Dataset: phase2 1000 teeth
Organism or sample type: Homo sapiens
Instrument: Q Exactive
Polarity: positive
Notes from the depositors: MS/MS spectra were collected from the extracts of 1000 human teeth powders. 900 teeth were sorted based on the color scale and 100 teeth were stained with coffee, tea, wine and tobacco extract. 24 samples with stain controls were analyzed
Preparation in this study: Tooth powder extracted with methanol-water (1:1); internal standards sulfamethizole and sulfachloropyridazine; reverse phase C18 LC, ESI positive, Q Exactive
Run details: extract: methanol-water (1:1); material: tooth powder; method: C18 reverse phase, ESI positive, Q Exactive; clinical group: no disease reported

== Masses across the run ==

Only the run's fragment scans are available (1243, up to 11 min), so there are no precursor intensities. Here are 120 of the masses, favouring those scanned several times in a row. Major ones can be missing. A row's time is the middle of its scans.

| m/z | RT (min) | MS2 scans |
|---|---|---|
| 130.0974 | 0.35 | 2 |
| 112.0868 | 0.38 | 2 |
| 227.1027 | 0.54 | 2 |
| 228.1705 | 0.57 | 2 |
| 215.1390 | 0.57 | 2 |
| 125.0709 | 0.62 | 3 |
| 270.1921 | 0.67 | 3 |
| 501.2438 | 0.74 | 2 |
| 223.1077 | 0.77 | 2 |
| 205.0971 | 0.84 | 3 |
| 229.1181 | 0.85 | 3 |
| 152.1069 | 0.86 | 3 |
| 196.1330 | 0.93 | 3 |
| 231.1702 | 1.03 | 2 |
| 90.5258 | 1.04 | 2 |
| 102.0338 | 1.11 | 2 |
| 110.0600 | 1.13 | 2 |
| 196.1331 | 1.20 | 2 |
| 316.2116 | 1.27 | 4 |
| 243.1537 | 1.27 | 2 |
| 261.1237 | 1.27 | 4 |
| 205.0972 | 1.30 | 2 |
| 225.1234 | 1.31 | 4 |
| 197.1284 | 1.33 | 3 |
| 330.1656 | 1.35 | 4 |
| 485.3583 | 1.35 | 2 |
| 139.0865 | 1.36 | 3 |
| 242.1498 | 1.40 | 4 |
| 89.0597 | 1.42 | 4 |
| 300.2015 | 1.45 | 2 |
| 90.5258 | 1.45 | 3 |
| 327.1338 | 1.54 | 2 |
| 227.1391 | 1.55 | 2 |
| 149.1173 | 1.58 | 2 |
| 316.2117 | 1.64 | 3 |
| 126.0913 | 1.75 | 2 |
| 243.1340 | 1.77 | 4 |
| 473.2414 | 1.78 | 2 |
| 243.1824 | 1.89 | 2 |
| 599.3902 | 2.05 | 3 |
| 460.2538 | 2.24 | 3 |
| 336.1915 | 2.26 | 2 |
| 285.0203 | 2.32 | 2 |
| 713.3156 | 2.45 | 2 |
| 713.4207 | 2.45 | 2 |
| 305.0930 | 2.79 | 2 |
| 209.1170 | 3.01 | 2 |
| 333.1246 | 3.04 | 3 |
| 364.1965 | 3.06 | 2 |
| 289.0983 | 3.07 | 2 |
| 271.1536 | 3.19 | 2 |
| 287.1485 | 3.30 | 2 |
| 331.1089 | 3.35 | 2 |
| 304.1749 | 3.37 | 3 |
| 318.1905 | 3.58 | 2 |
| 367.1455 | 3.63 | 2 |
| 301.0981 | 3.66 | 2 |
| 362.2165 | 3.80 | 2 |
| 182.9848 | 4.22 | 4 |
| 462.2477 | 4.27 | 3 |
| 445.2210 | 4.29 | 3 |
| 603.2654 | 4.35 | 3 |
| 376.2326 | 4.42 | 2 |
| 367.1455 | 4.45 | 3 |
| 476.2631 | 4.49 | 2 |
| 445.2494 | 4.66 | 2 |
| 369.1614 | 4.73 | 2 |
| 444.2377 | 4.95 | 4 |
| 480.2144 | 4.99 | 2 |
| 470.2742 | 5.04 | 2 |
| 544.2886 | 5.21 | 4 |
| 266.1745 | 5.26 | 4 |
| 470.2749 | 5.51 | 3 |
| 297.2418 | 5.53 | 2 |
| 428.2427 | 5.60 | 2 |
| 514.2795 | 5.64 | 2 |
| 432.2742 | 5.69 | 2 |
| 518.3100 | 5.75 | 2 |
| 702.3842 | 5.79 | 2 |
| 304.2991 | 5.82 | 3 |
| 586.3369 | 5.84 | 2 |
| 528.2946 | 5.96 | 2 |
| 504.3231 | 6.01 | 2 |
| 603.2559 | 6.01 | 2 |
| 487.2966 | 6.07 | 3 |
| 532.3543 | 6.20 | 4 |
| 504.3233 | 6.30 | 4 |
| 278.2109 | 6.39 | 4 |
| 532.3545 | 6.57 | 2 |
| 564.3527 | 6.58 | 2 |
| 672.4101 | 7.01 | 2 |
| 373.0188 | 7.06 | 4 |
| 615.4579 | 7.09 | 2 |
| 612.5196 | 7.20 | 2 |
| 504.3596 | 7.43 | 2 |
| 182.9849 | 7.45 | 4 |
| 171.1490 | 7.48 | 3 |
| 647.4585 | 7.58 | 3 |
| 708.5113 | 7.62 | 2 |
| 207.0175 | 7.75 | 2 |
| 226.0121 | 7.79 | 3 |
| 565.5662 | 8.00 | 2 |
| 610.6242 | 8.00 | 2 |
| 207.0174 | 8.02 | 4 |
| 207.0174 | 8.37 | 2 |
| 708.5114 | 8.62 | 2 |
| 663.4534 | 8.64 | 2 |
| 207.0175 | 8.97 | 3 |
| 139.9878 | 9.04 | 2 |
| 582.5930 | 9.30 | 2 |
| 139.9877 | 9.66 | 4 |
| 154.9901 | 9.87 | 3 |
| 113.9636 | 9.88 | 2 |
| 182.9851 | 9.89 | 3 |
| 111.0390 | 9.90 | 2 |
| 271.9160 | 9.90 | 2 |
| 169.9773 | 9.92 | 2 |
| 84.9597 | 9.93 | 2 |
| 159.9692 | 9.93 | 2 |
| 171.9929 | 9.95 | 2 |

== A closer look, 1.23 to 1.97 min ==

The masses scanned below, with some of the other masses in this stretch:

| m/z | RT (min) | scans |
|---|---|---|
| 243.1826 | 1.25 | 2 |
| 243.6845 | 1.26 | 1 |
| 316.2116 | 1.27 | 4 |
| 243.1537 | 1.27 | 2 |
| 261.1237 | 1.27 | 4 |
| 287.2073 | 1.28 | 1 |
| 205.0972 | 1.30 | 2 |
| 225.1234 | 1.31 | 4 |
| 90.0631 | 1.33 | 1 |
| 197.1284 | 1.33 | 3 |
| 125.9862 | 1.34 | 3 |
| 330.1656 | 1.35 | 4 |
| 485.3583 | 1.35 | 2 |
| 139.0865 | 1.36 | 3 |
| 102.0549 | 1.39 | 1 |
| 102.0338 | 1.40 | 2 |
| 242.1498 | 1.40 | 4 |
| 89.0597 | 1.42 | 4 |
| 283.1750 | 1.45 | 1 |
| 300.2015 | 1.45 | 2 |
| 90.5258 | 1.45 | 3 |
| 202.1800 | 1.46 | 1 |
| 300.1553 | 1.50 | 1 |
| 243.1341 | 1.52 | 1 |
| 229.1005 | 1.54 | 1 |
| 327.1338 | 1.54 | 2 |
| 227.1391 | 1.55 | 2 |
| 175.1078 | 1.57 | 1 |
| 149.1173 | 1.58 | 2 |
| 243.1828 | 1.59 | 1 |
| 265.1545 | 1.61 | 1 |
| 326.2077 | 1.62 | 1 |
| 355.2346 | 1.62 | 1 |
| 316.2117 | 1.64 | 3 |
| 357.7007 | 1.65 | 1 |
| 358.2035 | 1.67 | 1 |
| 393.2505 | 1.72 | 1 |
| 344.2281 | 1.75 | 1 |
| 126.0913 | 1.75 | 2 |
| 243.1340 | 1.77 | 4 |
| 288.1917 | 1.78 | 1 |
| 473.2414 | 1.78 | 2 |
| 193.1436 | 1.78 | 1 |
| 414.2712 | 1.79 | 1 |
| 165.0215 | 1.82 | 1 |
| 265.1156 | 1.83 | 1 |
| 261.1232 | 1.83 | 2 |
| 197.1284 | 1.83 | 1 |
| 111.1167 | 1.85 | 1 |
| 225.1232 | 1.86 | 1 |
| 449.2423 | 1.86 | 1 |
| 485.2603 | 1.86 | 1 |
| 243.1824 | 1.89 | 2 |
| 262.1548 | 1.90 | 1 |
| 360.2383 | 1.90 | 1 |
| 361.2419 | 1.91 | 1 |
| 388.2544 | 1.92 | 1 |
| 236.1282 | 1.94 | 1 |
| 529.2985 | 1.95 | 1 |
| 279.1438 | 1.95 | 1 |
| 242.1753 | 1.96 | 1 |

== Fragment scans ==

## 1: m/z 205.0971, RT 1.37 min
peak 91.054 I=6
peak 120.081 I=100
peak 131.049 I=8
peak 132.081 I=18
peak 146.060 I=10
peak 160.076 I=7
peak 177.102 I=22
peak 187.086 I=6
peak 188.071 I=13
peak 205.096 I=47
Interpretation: Tentatively O=C1CNC(=O)C(Cc2ccccc2)N1 or a related isomer (C11H12N2O2, [M+H]+). (p = 0.56).
Assigned peaks: m/z 91.054 C7H7+; m/z 120.081 C8H10N+; m/z 131.049 C9H7O+; m/z 132.081 C9H10N+; m/z 146.060 C9H8NO+; m/z 160.076 C10H10NO+; m/z 177.102 C10H13N2O+; m/z 187.086 C11H11N2O+; m/z 188.071 C11H10NO2+; m/z 205.096 C11H13N2O2+ precursor

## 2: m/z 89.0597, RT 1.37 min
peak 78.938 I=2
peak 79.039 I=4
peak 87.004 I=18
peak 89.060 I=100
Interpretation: The ion is C4H9O2+. This scan alone may not settle the call.

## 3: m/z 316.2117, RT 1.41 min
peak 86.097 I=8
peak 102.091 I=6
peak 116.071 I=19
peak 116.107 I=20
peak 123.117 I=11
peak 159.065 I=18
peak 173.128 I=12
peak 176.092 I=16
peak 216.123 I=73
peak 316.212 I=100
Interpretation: Tentatively COC(=O)CCC(=O)OCCN1C(C)(C)CC(O)CC1(C)C (C16H29NO5, [M+H]+). (p = 0.67).
Assigned peaks: m/z 86.097 C5H12N+; m/z 102.091 C5H12NO+; m/z 116.071 C5H10NO2+; m/z 116.107 C6H14NO+; m/z 123.117 C9H15+; m/z 159.065 C7H11O4+; m/z 176.092 C7H14NO4+; m/z 216.123 C10H18NO4+; m/z 316.212 C16H30NO5+ precursor
Chance of each structure for C16H29NO5 [M+H]+: COC(=O)CCC(=O)OCCN1C(C)(C)CC(O)CC1(C)C: 0.67; C=C(CC(=O)OC)OOCCN1C(C)(C)CC(O)CC1(C)C: 0.07; COC(=O)CCC(=O)OCCN1C(C)(C)CCC(O)C1(C)C: 0.03; none of these: 0.23

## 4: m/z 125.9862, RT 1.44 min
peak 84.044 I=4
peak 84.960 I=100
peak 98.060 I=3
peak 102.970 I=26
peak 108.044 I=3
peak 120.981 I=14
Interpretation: Reads as calcium adduct ion (CaC3H4NO2+). (p = 0.65)

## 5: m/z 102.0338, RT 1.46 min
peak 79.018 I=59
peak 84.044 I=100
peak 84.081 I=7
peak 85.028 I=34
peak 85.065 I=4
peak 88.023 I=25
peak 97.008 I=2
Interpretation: Formula: undetermined. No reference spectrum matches.

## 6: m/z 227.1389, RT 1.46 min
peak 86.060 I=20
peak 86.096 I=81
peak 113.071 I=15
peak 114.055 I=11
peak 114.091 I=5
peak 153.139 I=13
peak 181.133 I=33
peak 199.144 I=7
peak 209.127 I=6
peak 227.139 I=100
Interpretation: Likely formula C11H18N2O3 ([M+H]+, ion C11H19N2O3+). (p = 0.96). Likely class: Carboxylic acids and derivatives.
Assigned peaks: m/z 86.060 C4H8NO+; m/z 86.096 C5H12N+; m/z 113.071 C5H9N2O+; m/z 114.055 C5H8NO2+; m/z 114.091 C6H12NO+; m/z 153.139 C9H17N2+; m/z 181.133 C10H17N2O+; m/z 199.144 C10H19N2O2+; m/z 209.127 C11H17N2O2+; m/z 227.139 C11H19N2O3+ precursor
Chance of each structure for C11H18N2O3 [M+H]+: CC(C)CC1NC(=O)C2C(O)CCN2C1=O: 0.27; cyclo(L-Leu-L-4-Hyp), CC(C)CC1NC(=O)C2CC(O)CN2C1=O: 0.12; cyclo(2-Hydroxy-Pro-Leu), CC(C)CC1NC(=O)C2(O)CCCN2C1=O: 0.09; CCC(C)C1NC(=O)C2C(O)CCN2C1=O: 0.06; CC(C)CC1N=C(O)C2CCC(O)N2C1=O: 0.06; none of these: 0.40

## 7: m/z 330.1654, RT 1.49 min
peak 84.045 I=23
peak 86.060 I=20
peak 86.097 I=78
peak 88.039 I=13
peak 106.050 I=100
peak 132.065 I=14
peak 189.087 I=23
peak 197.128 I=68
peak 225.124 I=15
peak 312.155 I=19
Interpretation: The ion is C14H24N3O6+. (p = 1.00).
Assigned peaks: m/z 84.045 C4H6NO+; m/z 86.060 C4H8NO+; m/z 86.097 C5H12N+; m/z 88.039 C3H6NO2+; m/z 106.050 C3H8NO3+; m/z 132.065 C5H10NO3+; m/z 189.087 C7H13N2O4+; m/z 197.128 C10H17N2O2+; m/z 225.124 C11H17N2O3+; m/z 312.155 C14H22N3O5+

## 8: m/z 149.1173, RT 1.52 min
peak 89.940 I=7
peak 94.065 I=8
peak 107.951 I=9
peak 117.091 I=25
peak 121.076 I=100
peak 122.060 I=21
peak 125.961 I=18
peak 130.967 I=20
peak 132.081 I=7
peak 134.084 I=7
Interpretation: Neutral losses: CH4O to 117.091. Formula: undetermined. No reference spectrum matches.

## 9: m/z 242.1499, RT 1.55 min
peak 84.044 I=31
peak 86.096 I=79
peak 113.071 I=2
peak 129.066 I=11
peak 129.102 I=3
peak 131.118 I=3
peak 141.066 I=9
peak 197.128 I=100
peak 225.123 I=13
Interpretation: Tentatively CC(C)CC1NC(=O)C(CCC(N)=O)NC1=O or a related isomer (C11H19N3O3, [M+H]+). (p = 0.63). Likely class: Carboxylic acids and derivatives.
Assigned peaks: m/z 84.044 C4H6NO+; m/z 86.096 C5H12N+; m/z 129.066 C5H9N2O2+; m/z 141.066 C6H9N2O2+; m/z 197.128 C10H17N2O2+; m/z 225.123 C11H17N2O3+

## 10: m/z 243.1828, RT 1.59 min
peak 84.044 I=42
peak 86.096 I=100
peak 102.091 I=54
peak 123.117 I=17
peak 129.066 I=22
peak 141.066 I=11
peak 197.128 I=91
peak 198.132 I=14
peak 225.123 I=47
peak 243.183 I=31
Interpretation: By mass alone: 141.066 C6H9N2O2+, 129.066 C5H9N2O2+, 123.117 C9H15+, 86.096 C5H12N+, 84.044 C4H6NO+. Possible markers: 86.096 (leucine or isoleucine immonium), 84.044 (glutamate or glutamine fragment). Formula: undetermined. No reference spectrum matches.

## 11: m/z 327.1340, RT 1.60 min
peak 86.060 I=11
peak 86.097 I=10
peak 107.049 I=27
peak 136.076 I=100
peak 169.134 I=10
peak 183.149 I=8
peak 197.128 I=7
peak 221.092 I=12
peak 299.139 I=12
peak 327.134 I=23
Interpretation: [M+H]+ of C18H18N2O4; probably O=C1NC(Cc2ccc(O)cc2)C(=O)NC1Cc1ccc(O)cc1 or a near isomer. (p = 0.76). Likely class: Carboxylic acids and derivatives.
Assigned peaks: m/z 86.060 C4H8NO+; m/z 86.097 C5H12N+; m/z 107.049 C7H7O+; m/z 136.076 C8H10NO+; m/z 221.092 C11H13N2O3+; m/z 299.139 C17H19N2O3+; m/z 327.134 C18H19N2O4+ precursor

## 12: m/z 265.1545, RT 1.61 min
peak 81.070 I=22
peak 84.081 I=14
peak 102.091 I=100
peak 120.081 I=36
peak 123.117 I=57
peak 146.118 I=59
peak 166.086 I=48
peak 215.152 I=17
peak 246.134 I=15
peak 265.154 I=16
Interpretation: The ion is C14H21N2O3+. (p = 1.00). Likely class: Carboxylic acids and derivatives.
Assigned peaks: m/z 81.070 C6H9+; m/z 84.081 C5H10N+; m/z 102.091 C5H12NO+; m/z 120.081 C8H10N+; m/z 123.117 C9H15+; m/z 146.118 C7H16NO2+; m/z 166.086 C9H12NO2+; m/z 265.154 C14H21N2O3+ precursor

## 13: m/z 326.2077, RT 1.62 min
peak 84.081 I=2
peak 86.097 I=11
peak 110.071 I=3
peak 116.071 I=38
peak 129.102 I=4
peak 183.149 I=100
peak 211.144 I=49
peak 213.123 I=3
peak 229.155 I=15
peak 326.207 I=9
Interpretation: Likely formula C16H27N3O4 ([M+H]+, ion C16H28N3O4+). (p = 1.00).
Assigned peaks: m/z 86.097 C5H12N+; m/z 116.071 C5H10NO2+; m/z 129.102 C6H13N2O+; m/z 183.149 C10H19N2O+; m/z 211.144 C11H19N2O2+; m/z 229.155 C11H21N2O3+; m/z 326.207 C16H28N3O4+ precursor
Chance of each structure for C16H27N3O4 [M+H]+: Pro-Ile-Pro, CCC(C)C(NC(=O)C1CCCN1)C(=O)N1CCCC1C(=O)O: 0.47; Pro-Leu-Pro, CC(C)CC(NC(=O)C1CCCN1)C(=O)N1CCCC1C(=O)O: 0.14; none of these: 0.39

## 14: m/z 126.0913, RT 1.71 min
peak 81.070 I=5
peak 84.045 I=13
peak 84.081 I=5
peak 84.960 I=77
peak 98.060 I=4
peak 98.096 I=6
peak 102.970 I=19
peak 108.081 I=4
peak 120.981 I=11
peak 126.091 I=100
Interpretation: The ion is C7H12NO+.

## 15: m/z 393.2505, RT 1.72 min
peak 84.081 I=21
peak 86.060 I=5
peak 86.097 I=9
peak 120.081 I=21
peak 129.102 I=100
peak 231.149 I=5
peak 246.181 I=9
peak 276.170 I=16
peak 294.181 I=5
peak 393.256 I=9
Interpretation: [M+H]+ of C20H32N4O4; probably Phe-Lys-Val, CC(C)C(NC(=O)C(CCCCN)NC(=O)C(N)Cc1ccccc1)C(=O)O or a near isomer. (p = 0.72). Likely class: Polypeptides.
Assigned peaks: m/z 84.081 C5H10N+; m/z 86.060 C4H8NO+; m/z 86.097 C5H12N+; m/z 120.081 C8H10N+; m/z 129.102 C6H13N2O+; m/z 231.149 C14H19N2O+; m/z 246.181 C11H24N3O3+; m/z 276.170 C15H22N3O2+; m/z 294.181 C15H24N3O3+

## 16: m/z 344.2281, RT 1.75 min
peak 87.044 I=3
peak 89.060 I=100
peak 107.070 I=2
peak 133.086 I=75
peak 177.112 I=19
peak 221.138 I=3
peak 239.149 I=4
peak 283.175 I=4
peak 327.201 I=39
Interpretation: Best structure, with high confidence: heptaethylene glycol, OCCOCCOCCOCCOCCOCCOCCO (C14H30O8, [M+NH4]+). (p = 0.96). Likely class: Organooxygen compounds.
Assigned peaks: m/z 89.060 C4H9O2+ (*CCOCCO); m/z 133.086 C6H13O3+ (*CCOCCOCCO); m/z 177.112 C8H17O4+ (*CCOCCOCCOCCO); m/z 327.201 C14H31O8+
Chance of each structure for C14H30O8 [M+NH4]+: heptaethylene glycol, OCCOCCOCCOCCOCCOCCOCCO: 0.96; none of these: 0.04

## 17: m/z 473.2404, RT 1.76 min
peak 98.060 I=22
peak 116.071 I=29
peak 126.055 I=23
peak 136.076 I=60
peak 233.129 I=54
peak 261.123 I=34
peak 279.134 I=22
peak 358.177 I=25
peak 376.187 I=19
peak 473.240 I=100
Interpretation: Likely formula C24H32N4O6 ([M+H]+, ion C24H33N4O6+). (p = 0.98).
Assigned peaks: m/z 98.060 C5H8NO+; m/z 116.071 C5H10NO2+; m/z 126.055 C6H8NO2+; m/z 136.076 C8H10NO+; m/z 233.129 C13H17N2O2+; m/z 261.123 C14H17N2O3+; m/z 279.134 C14H19N2O4+; m/z 376.187 C19H26N3O5+; m/z 473.240 C24H33N4O6+ precursor
Chance of each structure for C24H32N4O6 [M+H]+: O=C(O)C1CCCN1C(=O)C(Cc1ccc(O)cc1)NC(=O)C1CCCN1C(=O)C1CCCN1 (in silico): 0.23; none of these: 0.77

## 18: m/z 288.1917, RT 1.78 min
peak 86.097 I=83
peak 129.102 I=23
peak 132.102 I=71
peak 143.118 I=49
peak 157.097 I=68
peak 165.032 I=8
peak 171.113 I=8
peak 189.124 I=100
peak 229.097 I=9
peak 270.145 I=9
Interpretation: Likely formula C13H25N3O4 ([M+H]+, ion C13H26N3O4+). (p = 1.00). Likely class: Polypeptides.
Assigned peaks: m/z 86.097 C5H12N+; m/z 129.102 C6H13N2O+; m/z 132.102 C6H14NO2+; m/z 143.118 C7H15N2O+; m/z 157.097 C7H13N2O2+; m/z 171.113 C8H15N2O2+; m/z 189.124 C8H17N2O3+
Chance of each structure for C13H25N3O4 [M+H]+: Val-Gly-Leu, CC(C)CC(NC(=O)CNC(=O)C(N)C(C)C)C(=O)O: 0.23; Val-Gly-Ile, CCC(C)C(NC(=O)CNC(=O)C(N)C(C)C)C(=O)O: 0.16; none of these: 0.61

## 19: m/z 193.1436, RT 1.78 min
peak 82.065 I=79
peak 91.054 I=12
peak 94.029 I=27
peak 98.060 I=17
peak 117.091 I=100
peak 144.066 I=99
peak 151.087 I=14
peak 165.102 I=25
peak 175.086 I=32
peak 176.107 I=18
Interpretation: The ion is C9H21O4+. This scan alone may not settle the call.

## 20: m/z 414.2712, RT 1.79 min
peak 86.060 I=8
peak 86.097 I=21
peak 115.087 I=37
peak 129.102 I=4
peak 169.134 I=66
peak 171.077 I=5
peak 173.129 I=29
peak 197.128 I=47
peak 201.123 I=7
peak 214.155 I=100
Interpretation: Likely formula C19H35N5O5 ([M+H]+, ion C19H36N5O5+). (p = 0.95). Likely class: Polypeptides.
Assigned peaks: m/z 86.060 C4H8NO+; m/z 86.097 C5H12N+; m/z 115.087 C5H11N2O+; m/z 169.134 C9H17N2O+; m/z 171.077 C7H11N2O3+; m/z 173.129 C8H17N2O2+; m/z 197.128 C10H17N2O2+; m/z 201.123 C9H17N2O3+; m/z 214.155 C10H20N3O2+

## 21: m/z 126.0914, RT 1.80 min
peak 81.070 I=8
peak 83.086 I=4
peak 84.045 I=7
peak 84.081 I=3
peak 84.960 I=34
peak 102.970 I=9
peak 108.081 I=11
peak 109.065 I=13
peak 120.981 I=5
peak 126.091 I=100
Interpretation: Likely formula C7H11NO ([M+H]+, ion C7H12NO+).

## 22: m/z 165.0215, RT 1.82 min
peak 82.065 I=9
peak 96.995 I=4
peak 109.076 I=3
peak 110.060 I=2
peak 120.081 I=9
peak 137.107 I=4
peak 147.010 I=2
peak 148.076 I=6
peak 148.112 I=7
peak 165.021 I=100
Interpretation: Neutral losses: H2O to 147.010. Formula: undetermined. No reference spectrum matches.

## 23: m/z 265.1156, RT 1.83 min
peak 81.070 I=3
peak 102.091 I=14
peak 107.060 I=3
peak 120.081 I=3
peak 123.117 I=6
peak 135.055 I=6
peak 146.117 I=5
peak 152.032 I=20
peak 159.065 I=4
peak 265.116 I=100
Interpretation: Likely formula C11H18N2O4 ([M+Na]+, ion C11H18N2NaO4+). (p = 0.74).
Assigned peaks: m/z 81.070 C6H9+; m/z 102.091 C5H12NO+; m/z 107.060 C6H7N2+; m/z 120.081 C8H10N+; m/z 123.117 C9H15+; m/z 135.055 C7H7N2O+; m/z 146.117 C7H16NO2+; m/z 152.032 C5H7NNaO3+; m/z 159.065 C7H11O4+; m/z 265.116 C11H18N2NaO4+ precursor
Chance of each structure for C11H18N2O4 [M+Na]+: Pyroglutamylleucine, CC(C)CC(NC(=O)C1CCC(=O)N1)C(=O)O: 0.10; CC(C)CC1NC(=O)C(CCC(=O)O)NC1=O: 0.07; PyroglutamylIsoleucine, CCC(C)C(NC(=O)C1CCC(=O)N1)C(=O)O: 0.05; none of these: 0.78

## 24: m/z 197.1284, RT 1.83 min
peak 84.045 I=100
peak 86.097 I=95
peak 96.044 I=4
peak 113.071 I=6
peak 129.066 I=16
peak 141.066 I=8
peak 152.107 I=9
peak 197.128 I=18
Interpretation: The ion is C10H17N2O2+. (p = 0.93).
Assigned peaks: m/z 84.045 C4H6NO+; m/z 86.097 C5H12N+; m/z 96.044 C5H6NO+; m/z 113.071 C5H9N2O+; m/z 129.066 C5H9N2O2+; m/z 141.066 C6H9N2O2+; m/z 152.107 C9H14NO+; m/z 197.128 C10H17N2O2+ precursor

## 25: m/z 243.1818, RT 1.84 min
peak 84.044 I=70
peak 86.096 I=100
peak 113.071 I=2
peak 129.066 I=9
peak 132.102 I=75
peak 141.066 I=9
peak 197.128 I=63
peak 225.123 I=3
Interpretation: Candidate ion formulas, none certain: C11H23N4O2+, score 0.58. The first would be C11H22N4O2 as [M+H]+. Assuming C11H23N4O2+: fragment formulas: 197.128 C10H17N2O2+, 141.066 C6H9N2O2+, 132.102 C6H14NO2+, 129.066 C5H9N2O2+, 86.096 C5H12N+, 84.044 C4H6NO+. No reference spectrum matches.

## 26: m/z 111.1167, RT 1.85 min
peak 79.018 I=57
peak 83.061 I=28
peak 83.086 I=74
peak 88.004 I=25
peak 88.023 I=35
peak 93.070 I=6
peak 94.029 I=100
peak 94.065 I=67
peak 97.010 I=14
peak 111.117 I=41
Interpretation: The ion is C8H15+. This scan alone may not settle the call.

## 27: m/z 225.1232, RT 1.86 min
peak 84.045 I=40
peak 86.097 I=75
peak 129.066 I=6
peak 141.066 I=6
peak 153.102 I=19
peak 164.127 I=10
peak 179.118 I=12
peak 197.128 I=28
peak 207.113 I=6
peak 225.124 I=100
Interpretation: The ion is C11H17N2O3+. (p = 1.00).
Assigned peaks: m/z 84.045 C4H6NO+; m/z 86.097 C5H12N+; m/z 129.066 C5H9N2O2+; m/z 141.066 C6H9N2O2+; m/z 153.102 C8H13N2O+; m/z 179.118 C10H15N2O+; m/z 197.128 C10H17N2O2+; m/z 207.113 C11H15N2O2+; m/z 225.124 C11H17N2O3+ precursor
Chance of each structure: Pyroglutamylleucine, CC(C)CC(NC(=O)C1CCC(=O)N1)C(=O)O as [M+H-H2O]+: 0.14; CC(C)CC1NC(=O)C(CCC(=O)O)NC1=O as [M+H-H2O]+: 0.13; CC(C)CC1NC(=O)C2CC(=O)CN2C1=O as [M+H]+ (in silico): 0.03; none of these: 0.70

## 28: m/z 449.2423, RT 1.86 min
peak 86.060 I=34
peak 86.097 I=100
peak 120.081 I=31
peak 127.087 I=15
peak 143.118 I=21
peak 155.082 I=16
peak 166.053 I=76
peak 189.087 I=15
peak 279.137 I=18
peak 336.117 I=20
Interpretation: Likely formula C19H36N4O6S ([M+H]+, ion C19H37N4O6S+). (p = 0.78). Likely class: Polypeptides.
Assigned peaks: m/z 86.060 C4H8NO+; m/z 86.097 C5H12N+; m/z 120.081 C8H10N+; m/z 127.087 C6H11N2O+; m/z 143.118 C7H15N2O+; m/z 155.082 C7H11N2O2+; m/z 166.053 C5H12NO3S+; m/z 189.087 C7H13N2O4+; m/z 279.137 C11H23N2O4S+
Chance of each structure for C19H36N4O6S [M+H]+: CC(C)CC(N)C(=O)NCC(=O)NC(CC(C)C)C(=O)NC(CCS(C)=O)C(=O)O (in silico): 0.08; CCC(C)C(N)C(=O)NCC(=O)NC(CC(C)C)C(=O)NC(CCS(C)=O)C(=O)O (in silico): 0.03; none of these: 0.89

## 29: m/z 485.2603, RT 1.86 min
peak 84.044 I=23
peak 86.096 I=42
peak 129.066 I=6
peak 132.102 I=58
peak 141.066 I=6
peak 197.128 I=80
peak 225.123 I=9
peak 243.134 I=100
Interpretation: Elutes with scan 23, and the two masses fit one molecule, C11H18N2O4, as [M+Na]+ there and [2M+H]+ here. The ion is then C22H37N4O8+.
Assigned peaks: m/z 84.044 C4H6NO+; m/z 86.096 C5H12N+; m/z 129.066 C5H9N2O2+; m/z 132.102 C6H14NO2+; m/z 141.066 C6H9N2O2+; m/z 197.128 C10H17N2O2+; m/z 225.123 C11H17N2O3+; m/z 243.134 C11H19N2O4+

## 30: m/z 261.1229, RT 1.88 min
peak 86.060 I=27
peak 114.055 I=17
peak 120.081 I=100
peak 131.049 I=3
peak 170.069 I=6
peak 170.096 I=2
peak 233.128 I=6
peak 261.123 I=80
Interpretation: [M+H]+ of C14H16N2O3. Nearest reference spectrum cyclo(Phe-4-Hyp), O=C1NC(Cc2ccccc2)C(=O)N2CC(O)CC12; the fit is partial, so an isomer is as likely. The spectrum does not separate it from cyclo(-L-Phe-D-6-Hyp) (O=C1C(Cc2ccccc2)NC(=O)C2(O)CCCN12). (Carboxylic acids and derivatives).
Assigned peaks: m/z 114.055 C5H8NO2+; m/z 120.081 C8H10N+; m/z 131.049 C9H7O+; m/z 233.128 C13H17N2O2+; m/z 261.123 C14H17N2O3+ precursor

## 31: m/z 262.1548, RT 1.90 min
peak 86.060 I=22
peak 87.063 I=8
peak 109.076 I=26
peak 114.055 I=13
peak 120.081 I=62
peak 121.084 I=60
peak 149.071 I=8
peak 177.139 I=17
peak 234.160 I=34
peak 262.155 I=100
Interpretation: Likely formula C14H19N3O2 ([M+H]+, ion C14H20N3O2+). (p = 0.81).
Assigned peaks: m/z 86.060 C4H8NO+; m/z 109.076 C6H9N2+; m/z 114.055 C5H8NO2+; m/z 120.081 C8H10N+; m/z 149.071 C8H9N2O+; m/z 177.139 C11H17N2+; m/z 234.160 C13H20N3O+; m/z 262.155 C14H20N3O2+ precursor
Chance of each structure for C14H19N3O2 [M+H]+: CC(C)CC1C(=O)NCC(=O)N1Cc1ccccn1: 0.06; 6,6-diethyl-1-(pyridin-2-ylmethyl)piperazine-2,5-dione, CCC1(CC)C(=O)NCC(=O)N1Cc1ccccn1: 0.04; 6-butan-2-yl-1-(pyridin-2-ylmethyl)piperazine-2,5-dione, CCC(C)C1C(=O)NCC(=O)N1Cc1ccccn1: 0.03; none of these: 0.87

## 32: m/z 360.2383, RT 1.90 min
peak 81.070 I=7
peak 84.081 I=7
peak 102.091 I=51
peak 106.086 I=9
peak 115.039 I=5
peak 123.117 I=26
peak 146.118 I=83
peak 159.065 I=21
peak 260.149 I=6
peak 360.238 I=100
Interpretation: Likely formula C18H33NO6 ([M+H]+, ion C18H34NO6+). (p = 0.99).
Assigned peaks: m/z 81.070 C6H9+; m/z 84.081 C5H10N+; m/z 102.091 C5H12NO+; m/z 106.086 C4H12NO2+; m/z 115.039 C5H7O3+; m/z 123.117 C9H15+; m/z 146.118 C7H16NO2+; m/z 159.065 C7H11O4+; m/z 260.149 C12H22NO5+; m/z 360.238 C18H34NO6+ precursor
Chance of each structure for C18H33NO6 [M+H]+: COC(=O)CCC(=O)OC1CC(C)(C)N(OCC(C)(C)O)C(C)(C)C1: 0.04; CC(C)(O)CON1C(C)(C)CC(OC(=O)CCCC(=O)O)CC1(C)C: 0.03; CC1(C)CC(O)CC(C)(C)N1CCOCCOC(=O)CCCC(=O)O (in silico): 0.03; none of these: 0.90

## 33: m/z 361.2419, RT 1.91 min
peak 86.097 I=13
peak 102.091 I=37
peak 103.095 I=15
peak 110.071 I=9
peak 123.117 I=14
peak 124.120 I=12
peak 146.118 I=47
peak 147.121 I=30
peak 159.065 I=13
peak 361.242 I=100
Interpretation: Likely formula C18H33NO6 ([M+H]+, ion C18H34NO6+). The selected precursor is its M+1 isotope peak. (p = 0.79)

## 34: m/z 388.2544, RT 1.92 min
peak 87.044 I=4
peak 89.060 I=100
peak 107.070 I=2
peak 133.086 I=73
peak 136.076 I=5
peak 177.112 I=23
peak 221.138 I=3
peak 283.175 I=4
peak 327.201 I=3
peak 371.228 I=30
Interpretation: Best structure, with high confidence: Octaethylene glycol, OCCOCCOCCOCCOCCOCCOCCOCCO (C16H34O9, [M+NH4]+). (p = 0.91). Likely class: Organooxygen compounds.
Assigned peaks: m/z 89.060 C4H9O2+ (*CCOCCO); m/z 133.086 C6H13O3+ (*CCOCCOCCO); m/z 177.112 C8H17O4+ (*CCOCCOCCOCCO); m/z 371.228 C16H35O9+
Chance of each structure for C16H34O9 [M+NH4]+: Octaethylene glycol, OCCOCCOCCOCCOCCOCCOCCOCCO: 0.91; none of these: 0.09

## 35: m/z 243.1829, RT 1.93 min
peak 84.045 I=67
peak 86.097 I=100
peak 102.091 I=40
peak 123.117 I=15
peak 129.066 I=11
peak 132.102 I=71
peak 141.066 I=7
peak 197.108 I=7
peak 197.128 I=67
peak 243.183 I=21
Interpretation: By mass alone: 141.066 C6H9N2O2+, 132.102 C6H14NO2+, 129.066 C5H9N2O2+, 123.117 C9H15+, 102.091 C5H12NO+, 86.097 C5H12N+, 84.045 C4H6NO+. Possible markers: 86.097 (leucine or isoleucine immonium), 84.045 (glutamate or glutamine fragment). Formula: undetermined. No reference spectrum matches.

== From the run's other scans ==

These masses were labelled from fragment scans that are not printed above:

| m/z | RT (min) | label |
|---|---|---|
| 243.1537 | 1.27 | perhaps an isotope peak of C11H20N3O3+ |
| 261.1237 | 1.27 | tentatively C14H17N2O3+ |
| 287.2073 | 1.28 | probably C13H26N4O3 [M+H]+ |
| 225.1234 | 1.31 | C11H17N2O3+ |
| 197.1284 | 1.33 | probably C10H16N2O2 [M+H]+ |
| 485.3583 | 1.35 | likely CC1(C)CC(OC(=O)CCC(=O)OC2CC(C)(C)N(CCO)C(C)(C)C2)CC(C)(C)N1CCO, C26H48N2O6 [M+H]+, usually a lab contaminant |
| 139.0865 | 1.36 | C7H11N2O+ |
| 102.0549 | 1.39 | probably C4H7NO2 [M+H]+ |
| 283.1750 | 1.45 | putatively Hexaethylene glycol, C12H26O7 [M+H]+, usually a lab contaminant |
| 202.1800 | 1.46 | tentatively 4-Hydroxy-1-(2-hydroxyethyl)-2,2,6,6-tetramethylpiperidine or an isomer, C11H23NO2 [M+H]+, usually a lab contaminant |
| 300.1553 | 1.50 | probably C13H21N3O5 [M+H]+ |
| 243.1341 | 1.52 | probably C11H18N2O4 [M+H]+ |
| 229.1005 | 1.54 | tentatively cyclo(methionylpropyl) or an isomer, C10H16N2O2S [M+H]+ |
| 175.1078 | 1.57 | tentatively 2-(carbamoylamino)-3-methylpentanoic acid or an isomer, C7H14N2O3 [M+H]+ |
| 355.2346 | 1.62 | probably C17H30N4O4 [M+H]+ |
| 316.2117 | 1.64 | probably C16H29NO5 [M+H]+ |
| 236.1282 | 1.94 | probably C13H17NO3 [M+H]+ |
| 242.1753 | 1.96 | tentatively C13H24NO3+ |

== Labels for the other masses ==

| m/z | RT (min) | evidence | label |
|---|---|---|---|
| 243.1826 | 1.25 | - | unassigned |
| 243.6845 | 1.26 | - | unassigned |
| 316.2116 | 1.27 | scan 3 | tentatively COC(=O)CCC(=O)OCCN1C(C)(C)CC(O)CC1(C)C, C16H29NO5 [M+H]+, usually a lab contaminant |
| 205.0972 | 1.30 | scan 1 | tentatively O=C1CNC(=O)C(Cc2ccccc2)N1 or an isomer, C11H12N2O2 [M+H]+ |
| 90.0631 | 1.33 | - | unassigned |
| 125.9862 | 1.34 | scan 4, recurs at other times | probably a calcium adduct ion (perhaps background, or a peak's tail) |
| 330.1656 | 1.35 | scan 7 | C14H24N3O6+ |
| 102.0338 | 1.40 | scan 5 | unassigned |
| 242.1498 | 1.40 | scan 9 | tentatively CC(C)CC1NC(=O)C(CCC(N)=O)NC1=O or an isomer, C11H19N3O3 [M+H]+ |
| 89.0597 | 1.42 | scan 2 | probably C4H9O2+ |
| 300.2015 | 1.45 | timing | probably [M+NH4]+ of the molecule that gives 283.1750 (putatively Hexaethylene glycol), usually a lab contaminant |
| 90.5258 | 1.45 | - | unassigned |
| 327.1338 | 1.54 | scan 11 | likely O=C1NC(Cc2ccc(O)cc2)C(=O)NC1Cc1ccc(O)cc1 or an isomer, C18H18N2O4 [M+H]+ |
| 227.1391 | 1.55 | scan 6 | probably C11H18N2O3 [M+H]+ |
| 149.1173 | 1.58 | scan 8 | unassigned |
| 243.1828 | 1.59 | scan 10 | unassigned |
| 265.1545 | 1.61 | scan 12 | C14H21N2O3+ |
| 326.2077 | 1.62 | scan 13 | probably C16H27N3O4 [M+H]+ |
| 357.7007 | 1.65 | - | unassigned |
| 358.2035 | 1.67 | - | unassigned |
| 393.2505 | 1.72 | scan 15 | likely Phe-Lys-Val or an isomer, C20H32N4O4 [M+H]+ |
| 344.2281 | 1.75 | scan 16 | heptaethylene glycol, C14H30O8 [M+NH4]+, usually a lab contaminant |
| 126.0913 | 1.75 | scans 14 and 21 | probably C7H11NO [M+H]+ |
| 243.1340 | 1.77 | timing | probably [M+H]+ of the molecule that gives 265.1156 (C11H18N2O4) |
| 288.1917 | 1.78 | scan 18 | probably C13H25N3O4 [M+H]+ |
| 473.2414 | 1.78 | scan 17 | probably C24H32N4O6 [M+H]+ |
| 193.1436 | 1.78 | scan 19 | probably C9H21O4+ |
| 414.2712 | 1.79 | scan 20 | probably C19H35N5O5 [M+H]+ |
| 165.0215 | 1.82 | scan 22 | unassigned |
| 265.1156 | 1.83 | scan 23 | probably C11H18N2O4 [M+Na]+ |
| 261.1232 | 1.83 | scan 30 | tentatively cyclo(Phe-4-Hyp) or an isomer, C14H16N2O3 [M+H]+ |
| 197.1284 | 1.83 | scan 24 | C10H17N2O2+ |
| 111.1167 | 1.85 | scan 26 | probably C8H15+ |
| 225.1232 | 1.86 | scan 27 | C11H17N2O3+ |
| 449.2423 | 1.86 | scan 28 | probably C19H36N4O6S [M+H]+ |
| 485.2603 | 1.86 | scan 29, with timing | probably [2M+H]+ of the molecule that gives 265.1156 (C11H18N2O4) |
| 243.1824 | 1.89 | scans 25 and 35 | unassigned |
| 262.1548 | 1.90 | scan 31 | probably C14H19N3O2 [M+H]+ |
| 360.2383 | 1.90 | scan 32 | probably C18H33NO6 [M+H]+ |
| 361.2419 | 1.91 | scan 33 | perhaps an isotope peak of C18H34NO6+ |
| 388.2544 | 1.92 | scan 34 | Octaethylene glycol, C16H34O9 [M+NH4]+, usually a lab contaminant |
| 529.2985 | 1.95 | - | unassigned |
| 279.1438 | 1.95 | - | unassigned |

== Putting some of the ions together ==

- At 1.45 min, 2 masses probably come from one molecule, putatively Hexaethylene glycol (C12H26O7), usually a lab contaminant: 283.1750 [M+H]+ and 300.2015 [M+NH4]+.
- At 1.83 min, 3 masses probably come from one molecule, C11H18N2O4: 265.1156 [M+Na]+, 243.1340 [M+H]+ and 485.2603 [2M+H]+.